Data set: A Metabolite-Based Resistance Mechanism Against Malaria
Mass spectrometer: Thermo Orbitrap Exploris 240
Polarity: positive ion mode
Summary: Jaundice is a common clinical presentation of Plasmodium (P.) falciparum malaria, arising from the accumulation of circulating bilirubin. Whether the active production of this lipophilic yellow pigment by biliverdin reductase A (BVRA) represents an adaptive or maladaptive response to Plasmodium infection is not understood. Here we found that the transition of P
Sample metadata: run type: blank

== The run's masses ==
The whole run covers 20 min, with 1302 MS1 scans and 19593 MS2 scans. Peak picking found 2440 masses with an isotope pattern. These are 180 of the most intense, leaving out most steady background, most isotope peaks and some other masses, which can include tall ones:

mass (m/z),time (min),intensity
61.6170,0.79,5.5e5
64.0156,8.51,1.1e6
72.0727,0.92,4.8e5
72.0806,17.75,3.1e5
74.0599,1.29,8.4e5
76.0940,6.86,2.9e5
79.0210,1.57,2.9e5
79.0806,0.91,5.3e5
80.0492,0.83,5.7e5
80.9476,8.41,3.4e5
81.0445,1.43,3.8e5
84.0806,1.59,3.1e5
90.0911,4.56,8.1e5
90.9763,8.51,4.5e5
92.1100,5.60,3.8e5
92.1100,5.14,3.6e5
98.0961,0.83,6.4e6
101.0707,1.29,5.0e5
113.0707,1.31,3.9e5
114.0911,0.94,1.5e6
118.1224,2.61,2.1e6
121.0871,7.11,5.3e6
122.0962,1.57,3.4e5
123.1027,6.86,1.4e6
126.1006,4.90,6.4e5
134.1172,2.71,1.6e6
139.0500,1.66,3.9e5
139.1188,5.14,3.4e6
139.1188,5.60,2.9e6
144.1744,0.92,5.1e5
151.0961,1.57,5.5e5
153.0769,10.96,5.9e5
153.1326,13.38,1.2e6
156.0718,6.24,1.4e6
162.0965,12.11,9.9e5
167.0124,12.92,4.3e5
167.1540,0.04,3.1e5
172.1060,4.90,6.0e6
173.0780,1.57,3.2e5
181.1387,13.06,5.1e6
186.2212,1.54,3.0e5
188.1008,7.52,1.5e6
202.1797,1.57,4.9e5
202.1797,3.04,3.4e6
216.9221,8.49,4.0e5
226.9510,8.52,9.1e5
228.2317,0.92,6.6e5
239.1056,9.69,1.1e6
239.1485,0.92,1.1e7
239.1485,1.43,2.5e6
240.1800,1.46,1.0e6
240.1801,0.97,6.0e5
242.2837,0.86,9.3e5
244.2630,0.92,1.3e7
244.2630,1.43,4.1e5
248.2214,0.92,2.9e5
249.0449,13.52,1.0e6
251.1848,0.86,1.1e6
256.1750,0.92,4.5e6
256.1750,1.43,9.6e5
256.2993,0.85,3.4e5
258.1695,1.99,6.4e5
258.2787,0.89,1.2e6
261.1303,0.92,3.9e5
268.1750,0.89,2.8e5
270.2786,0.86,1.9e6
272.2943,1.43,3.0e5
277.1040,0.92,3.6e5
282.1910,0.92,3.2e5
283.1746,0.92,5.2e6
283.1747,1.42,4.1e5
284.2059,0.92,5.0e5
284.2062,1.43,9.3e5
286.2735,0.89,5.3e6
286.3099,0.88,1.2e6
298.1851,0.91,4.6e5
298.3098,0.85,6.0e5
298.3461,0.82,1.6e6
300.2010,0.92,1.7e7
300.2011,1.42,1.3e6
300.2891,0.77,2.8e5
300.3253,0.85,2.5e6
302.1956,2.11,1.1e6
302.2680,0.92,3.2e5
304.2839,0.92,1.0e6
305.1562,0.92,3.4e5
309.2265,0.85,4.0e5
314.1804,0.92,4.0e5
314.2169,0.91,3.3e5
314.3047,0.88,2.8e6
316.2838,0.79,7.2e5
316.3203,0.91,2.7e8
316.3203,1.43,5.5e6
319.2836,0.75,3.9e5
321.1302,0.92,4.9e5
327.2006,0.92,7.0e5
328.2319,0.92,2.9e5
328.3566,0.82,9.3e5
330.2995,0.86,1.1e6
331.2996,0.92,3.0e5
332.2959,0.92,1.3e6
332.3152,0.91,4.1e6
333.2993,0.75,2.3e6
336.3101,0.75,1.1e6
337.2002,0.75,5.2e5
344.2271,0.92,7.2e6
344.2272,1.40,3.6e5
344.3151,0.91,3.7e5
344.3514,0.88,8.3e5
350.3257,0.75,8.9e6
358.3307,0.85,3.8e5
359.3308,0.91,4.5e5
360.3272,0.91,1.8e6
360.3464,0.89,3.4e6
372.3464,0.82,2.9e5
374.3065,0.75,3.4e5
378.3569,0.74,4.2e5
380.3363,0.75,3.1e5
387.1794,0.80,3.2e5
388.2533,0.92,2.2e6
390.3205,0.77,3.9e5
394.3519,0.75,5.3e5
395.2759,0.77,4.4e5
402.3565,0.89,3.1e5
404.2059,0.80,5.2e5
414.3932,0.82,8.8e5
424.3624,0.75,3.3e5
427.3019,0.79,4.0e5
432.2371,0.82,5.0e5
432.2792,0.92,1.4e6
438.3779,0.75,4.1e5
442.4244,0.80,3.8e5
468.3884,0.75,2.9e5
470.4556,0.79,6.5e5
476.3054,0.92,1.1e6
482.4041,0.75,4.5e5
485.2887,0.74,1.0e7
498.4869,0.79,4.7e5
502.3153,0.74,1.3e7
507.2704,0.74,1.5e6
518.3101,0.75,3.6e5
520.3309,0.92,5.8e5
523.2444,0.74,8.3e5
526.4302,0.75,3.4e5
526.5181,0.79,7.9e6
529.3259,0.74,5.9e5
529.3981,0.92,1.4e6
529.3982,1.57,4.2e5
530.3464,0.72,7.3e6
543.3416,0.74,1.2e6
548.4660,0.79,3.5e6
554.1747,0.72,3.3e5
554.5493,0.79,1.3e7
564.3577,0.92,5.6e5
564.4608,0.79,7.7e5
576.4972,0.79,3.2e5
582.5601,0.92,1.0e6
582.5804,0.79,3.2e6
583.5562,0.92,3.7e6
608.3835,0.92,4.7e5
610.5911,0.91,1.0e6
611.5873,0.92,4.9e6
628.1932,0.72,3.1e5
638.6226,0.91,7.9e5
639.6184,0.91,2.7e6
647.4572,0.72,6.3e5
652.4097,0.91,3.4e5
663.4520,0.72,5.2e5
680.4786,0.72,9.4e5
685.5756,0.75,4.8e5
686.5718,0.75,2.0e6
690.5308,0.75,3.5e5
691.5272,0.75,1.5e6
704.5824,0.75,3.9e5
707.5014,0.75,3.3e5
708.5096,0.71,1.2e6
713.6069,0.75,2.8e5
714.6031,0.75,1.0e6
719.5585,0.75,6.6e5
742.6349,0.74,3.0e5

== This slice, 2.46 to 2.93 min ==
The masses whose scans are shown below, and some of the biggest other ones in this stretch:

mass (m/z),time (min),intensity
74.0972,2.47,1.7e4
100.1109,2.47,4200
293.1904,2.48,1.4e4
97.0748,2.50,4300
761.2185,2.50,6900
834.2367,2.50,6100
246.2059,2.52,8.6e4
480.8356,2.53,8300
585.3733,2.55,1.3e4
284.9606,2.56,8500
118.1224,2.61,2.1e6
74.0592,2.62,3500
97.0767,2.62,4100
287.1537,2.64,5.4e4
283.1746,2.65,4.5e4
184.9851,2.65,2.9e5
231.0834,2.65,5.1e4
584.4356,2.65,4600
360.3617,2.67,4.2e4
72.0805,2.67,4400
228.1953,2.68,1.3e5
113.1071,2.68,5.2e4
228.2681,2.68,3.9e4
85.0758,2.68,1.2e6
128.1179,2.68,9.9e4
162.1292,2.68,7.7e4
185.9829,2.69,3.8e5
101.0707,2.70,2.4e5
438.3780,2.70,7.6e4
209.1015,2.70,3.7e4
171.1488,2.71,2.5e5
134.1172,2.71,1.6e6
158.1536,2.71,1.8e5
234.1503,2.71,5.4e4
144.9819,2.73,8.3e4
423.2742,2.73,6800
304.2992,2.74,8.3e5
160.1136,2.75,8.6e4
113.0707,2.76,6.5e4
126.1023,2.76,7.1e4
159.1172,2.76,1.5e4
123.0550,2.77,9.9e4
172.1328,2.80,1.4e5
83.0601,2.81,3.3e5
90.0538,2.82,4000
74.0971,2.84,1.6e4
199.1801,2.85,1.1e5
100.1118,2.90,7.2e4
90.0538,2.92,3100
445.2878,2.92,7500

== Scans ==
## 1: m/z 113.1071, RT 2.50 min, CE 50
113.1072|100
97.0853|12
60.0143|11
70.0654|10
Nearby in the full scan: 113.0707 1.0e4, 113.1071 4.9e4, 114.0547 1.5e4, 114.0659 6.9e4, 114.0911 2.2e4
The ion is C6H13N2+.

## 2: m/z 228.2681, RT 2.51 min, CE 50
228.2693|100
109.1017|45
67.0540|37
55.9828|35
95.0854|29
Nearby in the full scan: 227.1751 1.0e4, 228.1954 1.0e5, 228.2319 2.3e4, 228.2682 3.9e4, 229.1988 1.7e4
Tentative composition C15H34N+. The spectrum may be mixed.

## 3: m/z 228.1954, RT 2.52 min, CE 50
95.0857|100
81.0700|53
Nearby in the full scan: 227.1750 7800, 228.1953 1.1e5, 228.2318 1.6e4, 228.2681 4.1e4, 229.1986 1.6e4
The ion is C13H26NO2+. Confidence 1.00.
Peak assignments:
  m/z 95.0857 C7H11+
  m/z 81.0700 C6H9+

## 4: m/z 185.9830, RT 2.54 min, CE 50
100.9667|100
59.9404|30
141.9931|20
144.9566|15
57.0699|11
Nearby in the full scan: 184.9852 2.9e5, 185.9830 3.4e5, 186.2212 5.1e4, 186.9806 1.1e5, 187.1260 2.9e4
Likely inorganic or metal-containing ion. Confidence 0.80.

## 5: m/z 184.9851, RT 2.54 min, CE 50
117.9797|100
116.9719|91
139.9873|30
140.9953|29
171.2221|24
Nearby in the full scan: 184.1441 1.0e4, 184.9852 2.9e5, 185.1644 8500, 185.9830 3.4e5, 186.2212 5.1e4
Likely inorganic or metal-containing ion. Confidence 0.65.

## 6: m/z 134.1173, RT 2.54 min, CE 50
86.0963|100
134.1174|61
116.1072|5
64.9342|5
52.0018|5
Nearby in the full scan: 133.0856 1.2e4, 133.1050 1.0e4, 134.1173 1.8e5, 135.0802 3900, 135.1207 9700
The ion is C6H16NO2+. Confidence 1.00.
Peak assignments:
  m/z 134.1174 C6H16NO2+ precursor
  m/z 116.1072 C6H14NO+
  m/z 86.0963 C5H12N+

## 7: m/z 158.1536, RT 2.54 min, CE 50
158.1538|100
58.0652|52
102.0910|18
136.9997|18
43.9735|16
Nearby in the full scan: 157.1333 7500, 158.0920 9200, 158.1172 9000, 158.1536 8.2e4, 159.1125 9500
The ion is C9H20NO+. Confidence 0.99.
Ranked candidates for C9H19NO [M+H]+:
  2,2,6,6-Tetramethyl-4-piperidinol, CC1(C)CC(O)CC(C)(C)N1 18%
  something else 82%
Peak assignments:
  m/z 158.1538 C9H20NO+ precursor
  m/z 102.0910 C5H12NO+
  m/z 58.0652 C3H8N+

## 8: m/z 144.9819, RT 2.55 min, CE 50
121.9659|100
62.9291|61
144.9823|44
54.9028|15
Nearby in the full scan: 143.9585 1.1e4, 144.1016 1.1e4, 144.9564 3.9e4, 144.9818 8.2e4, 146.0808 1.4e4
Likely inorganic or metal-containing ion. This scan alone may not settle the call. Confidence 0.78.

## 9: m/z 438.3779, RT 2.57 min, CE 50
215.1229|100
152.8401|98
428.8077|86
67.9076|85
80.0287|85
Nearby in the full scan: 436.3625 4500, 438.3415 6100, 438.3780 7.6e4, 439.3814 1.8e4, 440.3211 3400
Tentative composition C23H52NO6+. This scan alone may not settle the call. Much of the strong signal is not assigned to this ion.

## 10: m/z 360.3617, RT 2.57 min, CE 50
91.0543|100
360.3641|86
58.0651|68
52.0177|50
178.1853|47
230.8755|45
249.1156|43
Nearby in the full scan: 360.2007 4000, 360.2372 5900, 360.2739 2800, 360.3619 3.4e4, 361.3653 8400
Tentatively Cetalkonium, CCCCCCCCCCCCCCCC[N+](C)(C)Cc1ccccc1 or a related isomer (C25H46N, [M]+). Confidence 0.56.
Peak assignments:
  m/z 360.3641 C25H46N+ precursor
  m/z 91.0543 C7H7+
  m/z 58.0651 C3H8N+
  m/z 52.0177 C3H2N+

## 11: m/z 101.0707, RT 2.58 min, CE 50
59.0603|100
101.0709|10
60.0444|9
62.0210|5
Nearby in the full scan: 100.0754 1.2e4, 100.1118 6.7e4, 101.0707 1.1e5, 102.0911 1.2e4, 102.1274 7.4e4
The ion is C4H9N2O+. Confidence 0.99.
Peak assignments:
  m/z 101.0709 C4H9N2O+ precursor
  m/z 60.0444 C2H6NO+
  m/z 59.0603 C2H7N2+

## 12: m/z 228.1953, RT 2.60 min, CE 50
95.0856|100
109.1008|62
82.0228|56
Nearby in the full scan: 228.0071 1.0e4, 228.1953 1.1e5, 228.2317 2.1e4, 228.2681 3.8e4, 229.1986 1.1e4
The ion is C13H26NO2+. Confidence 0.98.
Peak assignments:
  m/z 109.1008 C8H13+
  m/z 95.0856 C7H11+

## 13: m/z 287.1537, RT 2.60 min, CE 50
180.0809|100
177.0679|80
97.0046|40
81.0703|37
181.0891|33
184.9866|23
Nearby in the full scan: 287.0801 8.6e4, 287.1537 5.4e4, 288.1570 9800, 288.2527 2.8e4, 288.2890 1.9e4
Tentative composition C20H19N2+. This scan alone may not settle the call. Confidence 0.71. The spectrum may be mixed.
Ranked candidates for C20H18N2 [M+H]+:
  N-(benzhydrylideneamino)-N-methylaniline, CN(N=C(c1ccccc1)c1ccccc1)c1ccccc1 17%
  something else 83%
Peak assignments:
  m/z 181.0891 C13H11N+•
  m/z 180.0809 C13H10N+
  m/z 81.0703 C6H9+

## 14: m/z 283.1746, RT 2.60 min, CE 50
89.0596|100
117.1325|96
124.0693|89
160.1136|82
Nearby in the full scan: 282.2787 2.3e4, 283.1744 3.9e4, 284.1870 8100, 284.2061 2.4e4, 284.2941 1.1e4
The ion is C12H27O7+. This scan alone may not settle the call. Much of the strong signal is not assigned to this ion.

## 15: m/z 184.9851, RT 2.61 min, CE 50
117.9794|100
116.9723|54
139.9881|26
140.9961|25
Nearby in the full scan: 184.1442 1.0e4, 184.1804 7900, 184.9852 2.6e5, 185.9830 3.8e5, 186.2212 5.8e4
Likely inorganic or metal-containing ion. Confidence 0.65.

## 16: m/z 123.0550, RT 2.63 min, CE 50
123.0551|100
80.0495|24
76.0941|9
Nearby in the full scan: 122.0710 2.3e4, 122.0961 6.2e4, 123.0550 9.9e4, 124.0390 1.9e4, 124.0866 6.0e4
C6H7N2O+; most likely C6H6N2O as [M+H]+. No structure assigned. This scan alone may not settle the call. Confidence 0.81.
Ranked candidates for C6H6N2O [M+H]+:
  Nicotinamide, NC(=O)c1cccnc1 39%
  4H-pyrrolo[1,2-e][1,2,5]oxadiazine, C1=NOc2cccn2C1 13%
  Isonicotinamide, NC(=O)c1ccncc1 8%
  something else 40%
Peak assignments:
  m/z 123.0551 C6H7N2O+ precursor
  m/z 80.0495 C5H6N+

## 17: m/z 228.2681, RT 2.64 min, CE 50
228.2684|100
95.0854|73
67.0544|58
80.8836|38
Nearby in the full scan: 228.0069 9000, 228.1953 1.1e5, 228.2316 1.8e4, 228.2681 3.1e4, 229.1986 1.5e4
Tentative composition C15H34N+. The spectrum may be mixed.

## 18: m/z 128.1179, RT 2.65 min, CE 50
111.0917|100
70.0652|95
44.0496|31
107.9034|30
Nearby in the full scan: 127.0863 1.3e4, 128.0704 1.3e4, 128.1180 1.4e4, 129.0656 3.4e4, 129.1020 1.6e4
The ion is C6H14N3+. Confidence 1.00.
Peak assignments:
  m/z 111.0917 C6H11N2+
  m/z 70.0652 C4H8N+
  m/z 44.0496 C2H6N+

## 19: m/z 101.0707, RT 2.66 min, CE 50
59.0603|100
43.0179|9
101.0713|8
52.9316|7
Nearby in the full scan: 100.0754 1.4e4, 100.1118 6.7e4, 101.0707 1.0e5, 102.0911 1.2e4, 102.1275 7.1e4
The ion is C4H9N2O+. Confidence 0.97.
Peak assignments:
  m/z 101.0713 C4H9N2O+ precursor
  m/z 59.0603 C2H7N2+
  m/z 43.0179 C2H3O+

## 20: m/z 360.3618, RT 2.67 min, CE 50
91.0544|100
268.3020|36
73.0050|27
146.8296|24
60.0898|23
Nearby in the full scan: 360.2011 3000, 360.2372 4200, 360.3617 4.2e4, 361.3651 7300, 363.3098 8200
Tentatively Cetalkonium, CCCCCCCCCCCCCCCC[N+](C)(C)Cc1ccccc1 or a related isomer (C25H46N, [M]+).

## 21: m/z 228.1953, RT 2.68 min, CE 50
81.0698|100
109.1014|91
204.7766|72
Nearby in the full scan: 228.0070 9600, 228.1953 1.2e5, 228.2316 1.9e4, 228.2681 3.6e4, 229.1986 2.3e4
The ion is C13H26NO2+. Confidence 0.98.
Peak assignments:
  m/z 109.1014 C8H13+
  m/z 81.0698 C6H9+

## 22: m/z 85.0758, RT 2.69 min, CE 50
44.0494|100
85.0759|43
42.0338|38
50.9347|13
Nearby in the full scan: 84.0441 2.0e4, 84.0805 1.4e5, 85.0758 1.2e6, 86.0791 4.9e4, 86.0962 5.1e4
The ion is C4H9N2+. Confidence 0.90.
Peak assignments:
  m/z 85.0759 C4H9N2+ precursor
  m/z 44.0494 C2H6N+
  m/z 42.0338 C2H4N+

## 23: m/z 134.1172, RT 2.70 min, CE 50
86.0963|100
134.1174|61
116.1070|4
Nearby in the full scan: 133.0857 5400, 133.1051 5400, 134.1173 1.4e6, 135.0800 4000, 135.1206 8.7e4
The ion is C6H16NO2+. Confidence 1.00. Class: Organonitrogen compounds.
Peak assignments:
  m/z 134.1174 C6H16NO2+ precursor
  m/z 86.0963 C5H12N+

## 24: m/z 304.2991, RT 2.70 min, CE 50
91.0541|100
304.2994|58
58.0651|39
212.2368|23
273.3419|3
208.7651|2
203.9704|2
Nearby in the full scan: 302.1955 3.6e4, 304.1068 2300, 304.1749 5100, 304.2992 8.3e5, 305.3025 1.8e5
Benzododecinium, CCCCCCCCCCCC[N+](C)(C)Cc1ccccc1 or a close isomer (C21H38N, [M]+). Confidence 0.97.
Peak assignments:
  m/z 304.2994 C21H38N+ precursor
  m/z 212.2368 C14H30N+
  m/z 91.0541 C7H7+
  m/z 58.0651 C3H8N+

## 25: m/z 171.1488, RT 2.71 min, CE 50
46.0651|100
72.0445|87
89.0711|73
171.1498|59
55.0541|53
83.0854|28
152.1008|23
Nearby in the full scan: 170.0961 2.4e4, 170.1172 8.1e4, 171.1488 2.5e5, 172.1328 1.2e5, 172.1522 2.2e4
Best structure, with high confidence: 3-Cyclohexyl-1,1-dimethylurea, CN(C)C(=O)NC1CCCCC1 (C9H18N2O, [M+H]+). Confidence 0.92.
Ranked candidates for C9H18N2O [M+H]+:
  3-Cyclohexyl-1,1-dimethylurea, CN(C)C(=O)NC1CCCCC1 92%
  something else 8%
Peak assignments:
  m/z 171.1498 C9H19N2O+ precursor
  m/z 89.0711 C3H9N2O+
  m/z 83.0854 C6H11+ from *C1CCCCC1
  m/z 72.0445 C3H6NO+
  m/z 55.0541 C4H7+
  m/z 46.0651 C2H8N+

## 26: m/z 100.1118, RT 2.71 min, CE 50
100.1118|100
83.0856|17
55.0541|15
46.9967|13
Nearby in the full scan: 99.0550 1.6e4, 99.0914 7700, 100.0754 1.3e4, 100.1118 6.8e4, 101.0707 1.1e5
The ion is C6H14N+. Confidence 0.99.
Peak assignments:
  m/z 100.1118 C6H14N+ precursor
  m/z 83.0856 C6H11+
  m/z 55.0541 C4H7+

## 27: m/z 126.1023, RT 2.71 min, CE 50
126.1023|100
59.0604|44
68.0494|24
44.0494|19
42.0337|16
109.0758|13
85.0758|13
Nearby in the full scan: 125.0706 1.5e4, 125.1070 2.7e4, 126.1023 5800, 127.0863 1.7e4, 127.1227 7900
C6H12N3+; most likely C6H11N3 as [M+H]+. No structure assigned. Confidence 0.98.
Peak assignments:
  m/z 126.1023 C6H12N3+ precursor
  m/z 109.0758 C6H9N2+
  m/z 85.0758 C4H9N2+
  m/z 68.0494 C4H6N+
  m/z 59.0604 C2H7N2+
  m/z 44.0494 C2H6N+
  m/z 42.0337 C2H4N+

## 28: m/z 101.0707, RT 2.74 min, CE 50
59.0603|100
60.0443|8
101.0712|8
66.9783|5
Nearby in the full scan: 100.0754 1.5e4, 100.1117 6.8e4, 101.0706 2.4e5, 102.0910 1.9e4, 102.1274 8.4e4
The ion is C4H9N2O+. Confidence 0.98.
Peak assignments:
  m/z 101.0712 C4H9N2O+ precursor
  m/z 60.0443 C2H6NO+
  m/z 59.0603 C2H7N2+

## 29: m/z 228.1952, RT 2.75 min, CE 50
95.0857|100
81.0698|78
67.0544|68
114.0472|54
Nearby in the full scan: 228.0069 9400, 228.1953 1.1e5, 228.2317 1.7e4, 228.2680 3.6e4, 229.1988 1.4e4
The ion is C13H26NO2+. Confidence 1.00.
Peak assignments:
  m/z 95.0857 C7H11+
  m/z 81.0698 C6H9+
  m/z 67.0544 C5H7+

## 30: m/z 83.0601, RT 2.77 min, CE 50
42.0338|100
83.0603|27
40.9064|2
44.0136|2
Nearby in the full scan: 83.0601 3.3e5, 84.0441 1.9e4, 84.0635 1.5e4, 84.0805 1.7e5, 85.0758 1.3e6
The ion is C4H7N2+. Confidence 0.92.
Peak assignments:
  m/z 83.0603 C4H7N2+ precursor
  m/z 42.0338 C2H4N+

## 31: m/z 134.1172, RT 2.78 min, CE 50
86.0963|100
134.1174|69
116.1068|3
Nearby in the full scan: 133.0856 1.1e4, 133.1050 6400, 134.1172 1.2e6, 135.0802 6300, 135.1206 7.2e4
The ion is C6H16NO2+. Confidence 1.00.
Peak assignments:
  m/z 134.1174 C6H16NO2+ precursor
  m/z 86.0963 C5H12N+

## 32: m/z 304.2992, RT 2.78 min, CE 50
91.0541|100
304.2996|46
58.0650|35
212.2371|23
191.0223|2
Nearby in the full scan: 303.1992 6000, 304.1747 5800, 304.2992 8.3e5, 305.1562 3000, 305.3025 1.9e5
Benzododecinium, CCCCCCCCCCCC[N+](C)(C)Cc1ccccc1 or a close isomer (C21H38N, [M]+). Confidence 0.97.
Peak assignments:
  m/z 304.2996 C21H38N+ precursor
  m/z 212.2371 C14H30N+
  m/z 91.0541 C7H7+
  m/z 58.0650 C3H8N+

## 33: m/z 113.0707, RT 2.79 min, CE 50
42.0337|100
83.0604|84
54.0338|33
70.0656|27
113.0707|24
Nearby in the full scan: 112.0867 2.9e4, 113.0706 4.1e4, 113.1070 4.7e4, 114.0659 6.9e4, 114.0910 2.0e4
The ion is C5H9N2O+. Confidence 0.96. Class: Azoles.
Peak assignments:
  m/z 113.0707 C5H9N2O+ precursor
  m/z 83.0604 C4H7N2+
  m/z 70.0656 C4H8N+
  m/z 54.0338 C3H4N+
  m/z 42.0337 C2H4N+

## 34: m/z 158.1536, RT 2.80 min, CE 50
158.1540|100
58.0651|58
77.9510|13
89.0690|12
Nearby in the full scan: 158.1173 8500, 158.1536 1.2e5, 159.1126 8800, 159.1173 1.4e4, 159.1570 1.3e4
The ion is C9H20NO+. Confidence 0.93.
Ranked candidates for C9H19NO [M+H]+:
  2,2,6,6-Tetramethyl-4-piperidinol, CC1(C)CC(O)CC(C)(C)N1 18%
  something else 82%
Peak assignments:
  m/z 158.1540 C9H20NO+ precursor
  m/z 58.0651 C3H8N+

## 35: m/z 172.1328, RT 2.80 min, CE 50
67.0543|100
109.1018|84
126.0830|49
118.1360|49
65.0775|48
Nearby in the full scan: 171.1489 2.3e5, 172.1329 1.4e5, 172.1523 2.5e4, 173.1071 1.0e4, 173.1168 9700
The ion is C9H18NO2+. Confidence 0.97.
Peak assignments:
  m/z 109.1018 C8H13+
  m/z 67.0543 C5H7+

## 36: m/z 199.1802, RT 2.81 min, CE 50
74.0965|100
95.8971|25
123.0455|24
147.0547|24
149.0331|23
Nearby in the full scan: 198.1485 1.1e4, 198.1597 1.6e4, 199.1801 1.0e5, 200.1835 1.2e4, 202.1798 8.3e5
The ion is C11H23N2O+. Confidence 0.90.
Peak assignments:
  m/z 74.0965 C4H12N+

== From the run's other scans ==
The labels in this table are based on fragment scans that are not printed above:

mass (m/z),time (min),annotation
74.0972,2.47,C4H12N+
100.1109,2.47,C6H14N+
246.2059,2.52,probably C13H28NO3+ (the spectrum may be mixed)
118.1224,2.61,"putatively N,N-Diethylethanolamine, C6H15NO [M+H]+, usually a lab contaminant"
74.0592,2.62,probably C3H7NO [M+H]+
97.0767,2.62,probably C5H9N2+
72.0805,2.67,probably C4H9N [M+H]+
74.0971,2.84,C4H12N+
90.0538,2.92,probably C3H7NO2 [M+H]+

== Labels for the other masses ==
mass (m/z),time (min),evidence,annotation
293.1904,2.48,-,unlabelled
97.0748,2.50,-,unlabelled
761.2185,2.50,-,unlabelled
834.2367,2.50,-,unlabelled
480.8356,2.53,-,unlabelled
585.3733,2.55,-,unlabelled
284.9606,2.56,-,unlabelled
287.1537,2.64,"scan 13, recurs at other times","tentatively C20H19N2+ (the spectrum may be mixed) (perhaps background, or a peak's tail)"
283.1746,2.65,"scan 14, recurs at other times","probably C12H27O7+ (the spectrum may be mixed) (perhaps background, or a peak's tail)"
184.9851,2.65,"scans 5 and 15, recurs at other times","probably an inorganic or metal-containing ion (perhaps background, or a peak's tail)"
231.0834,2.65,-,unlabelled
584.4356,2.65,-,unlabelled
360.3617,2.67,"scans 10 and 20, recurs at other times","tentatively Cetalkonium or an isomer, C25H46N [M]+, usually a lab contaminant (perhaps background, or a peak's tail)"
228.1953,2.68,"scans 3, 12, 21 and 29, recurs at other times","C13H26NO2+ (perhaps background, or a peak's tail)"
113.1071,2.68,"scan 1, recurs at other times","probably C6H13N2+ (perhaps background, or a peak's tail)"
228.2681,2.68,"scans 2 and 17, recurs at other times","tentatively C15H34N+ (the spectrum may be mixed) (perhaps background, or a peak's tail)"
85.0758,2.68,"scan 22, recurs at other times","C4H9N2+ (perhaps background, or a peak's tail)"
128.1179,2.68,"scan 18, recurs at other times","C6H14N3+ (perhaps background, or a peak's tail)"
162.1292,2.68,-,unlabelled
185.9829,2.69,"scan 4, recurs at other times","probably an inorganic or metal-containing ion (perhaps background, or a peak's tail)"
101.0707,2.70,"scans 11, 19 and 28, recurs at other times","C4H9N2O+ (perhaps background, or a peak's tail)"
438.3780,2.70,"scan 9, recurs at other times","tentatively C23H52NO6+ (the spectrum may be mixed) (perhaps background, or a peak's tail)"
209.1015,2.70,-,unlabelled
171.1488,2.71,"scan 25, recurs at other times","3-Cyclohexyl-1,1-dimethylurea, C9H18N2O [M+H]+ (perhaps background, or a peak's tail)"
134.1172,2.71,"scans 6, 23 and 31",C6H16NO2+
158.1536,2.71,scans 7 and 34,C9H20NO+
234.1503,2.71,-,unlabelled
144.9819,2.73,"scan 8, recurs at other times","probably an inorganic or metal-containing ion (perhaps background, or a peak's tail)"
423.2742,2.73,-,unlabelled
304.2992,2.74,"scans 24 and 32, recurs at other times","Benzododecinium or an isomer, C21H38N [M]+, usually a lab contaminant (perhaps background, or a peak's tail)"
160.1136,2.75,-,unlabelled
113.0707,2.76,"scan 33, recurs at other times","C5H9N2O+ (perhaps background, or a peak's tail)"
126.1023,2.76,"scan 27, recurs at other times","probably C6H11N3 [M+H]+ (perhaps background, or a peak's tail)"
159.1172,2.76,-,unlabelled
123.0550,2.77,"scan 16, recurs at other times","probably C6H6N2O [M+H]+ (perhaps background, or a peak's tail)"
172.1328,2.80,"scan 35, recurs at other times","C9H18NO2+ (perhaps background, or a peak's tail)"
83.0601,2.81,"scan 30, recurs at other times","C4H7N2+ (perhaps background, or a peak's tail)"
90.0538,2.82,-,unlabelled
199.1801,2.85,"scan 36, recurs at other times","C11H23N2O+ (perhaps background, or a peak's tail)"
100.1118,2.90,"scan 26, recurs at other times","C6H14N+ (perhaps background, or a peak's tail)"
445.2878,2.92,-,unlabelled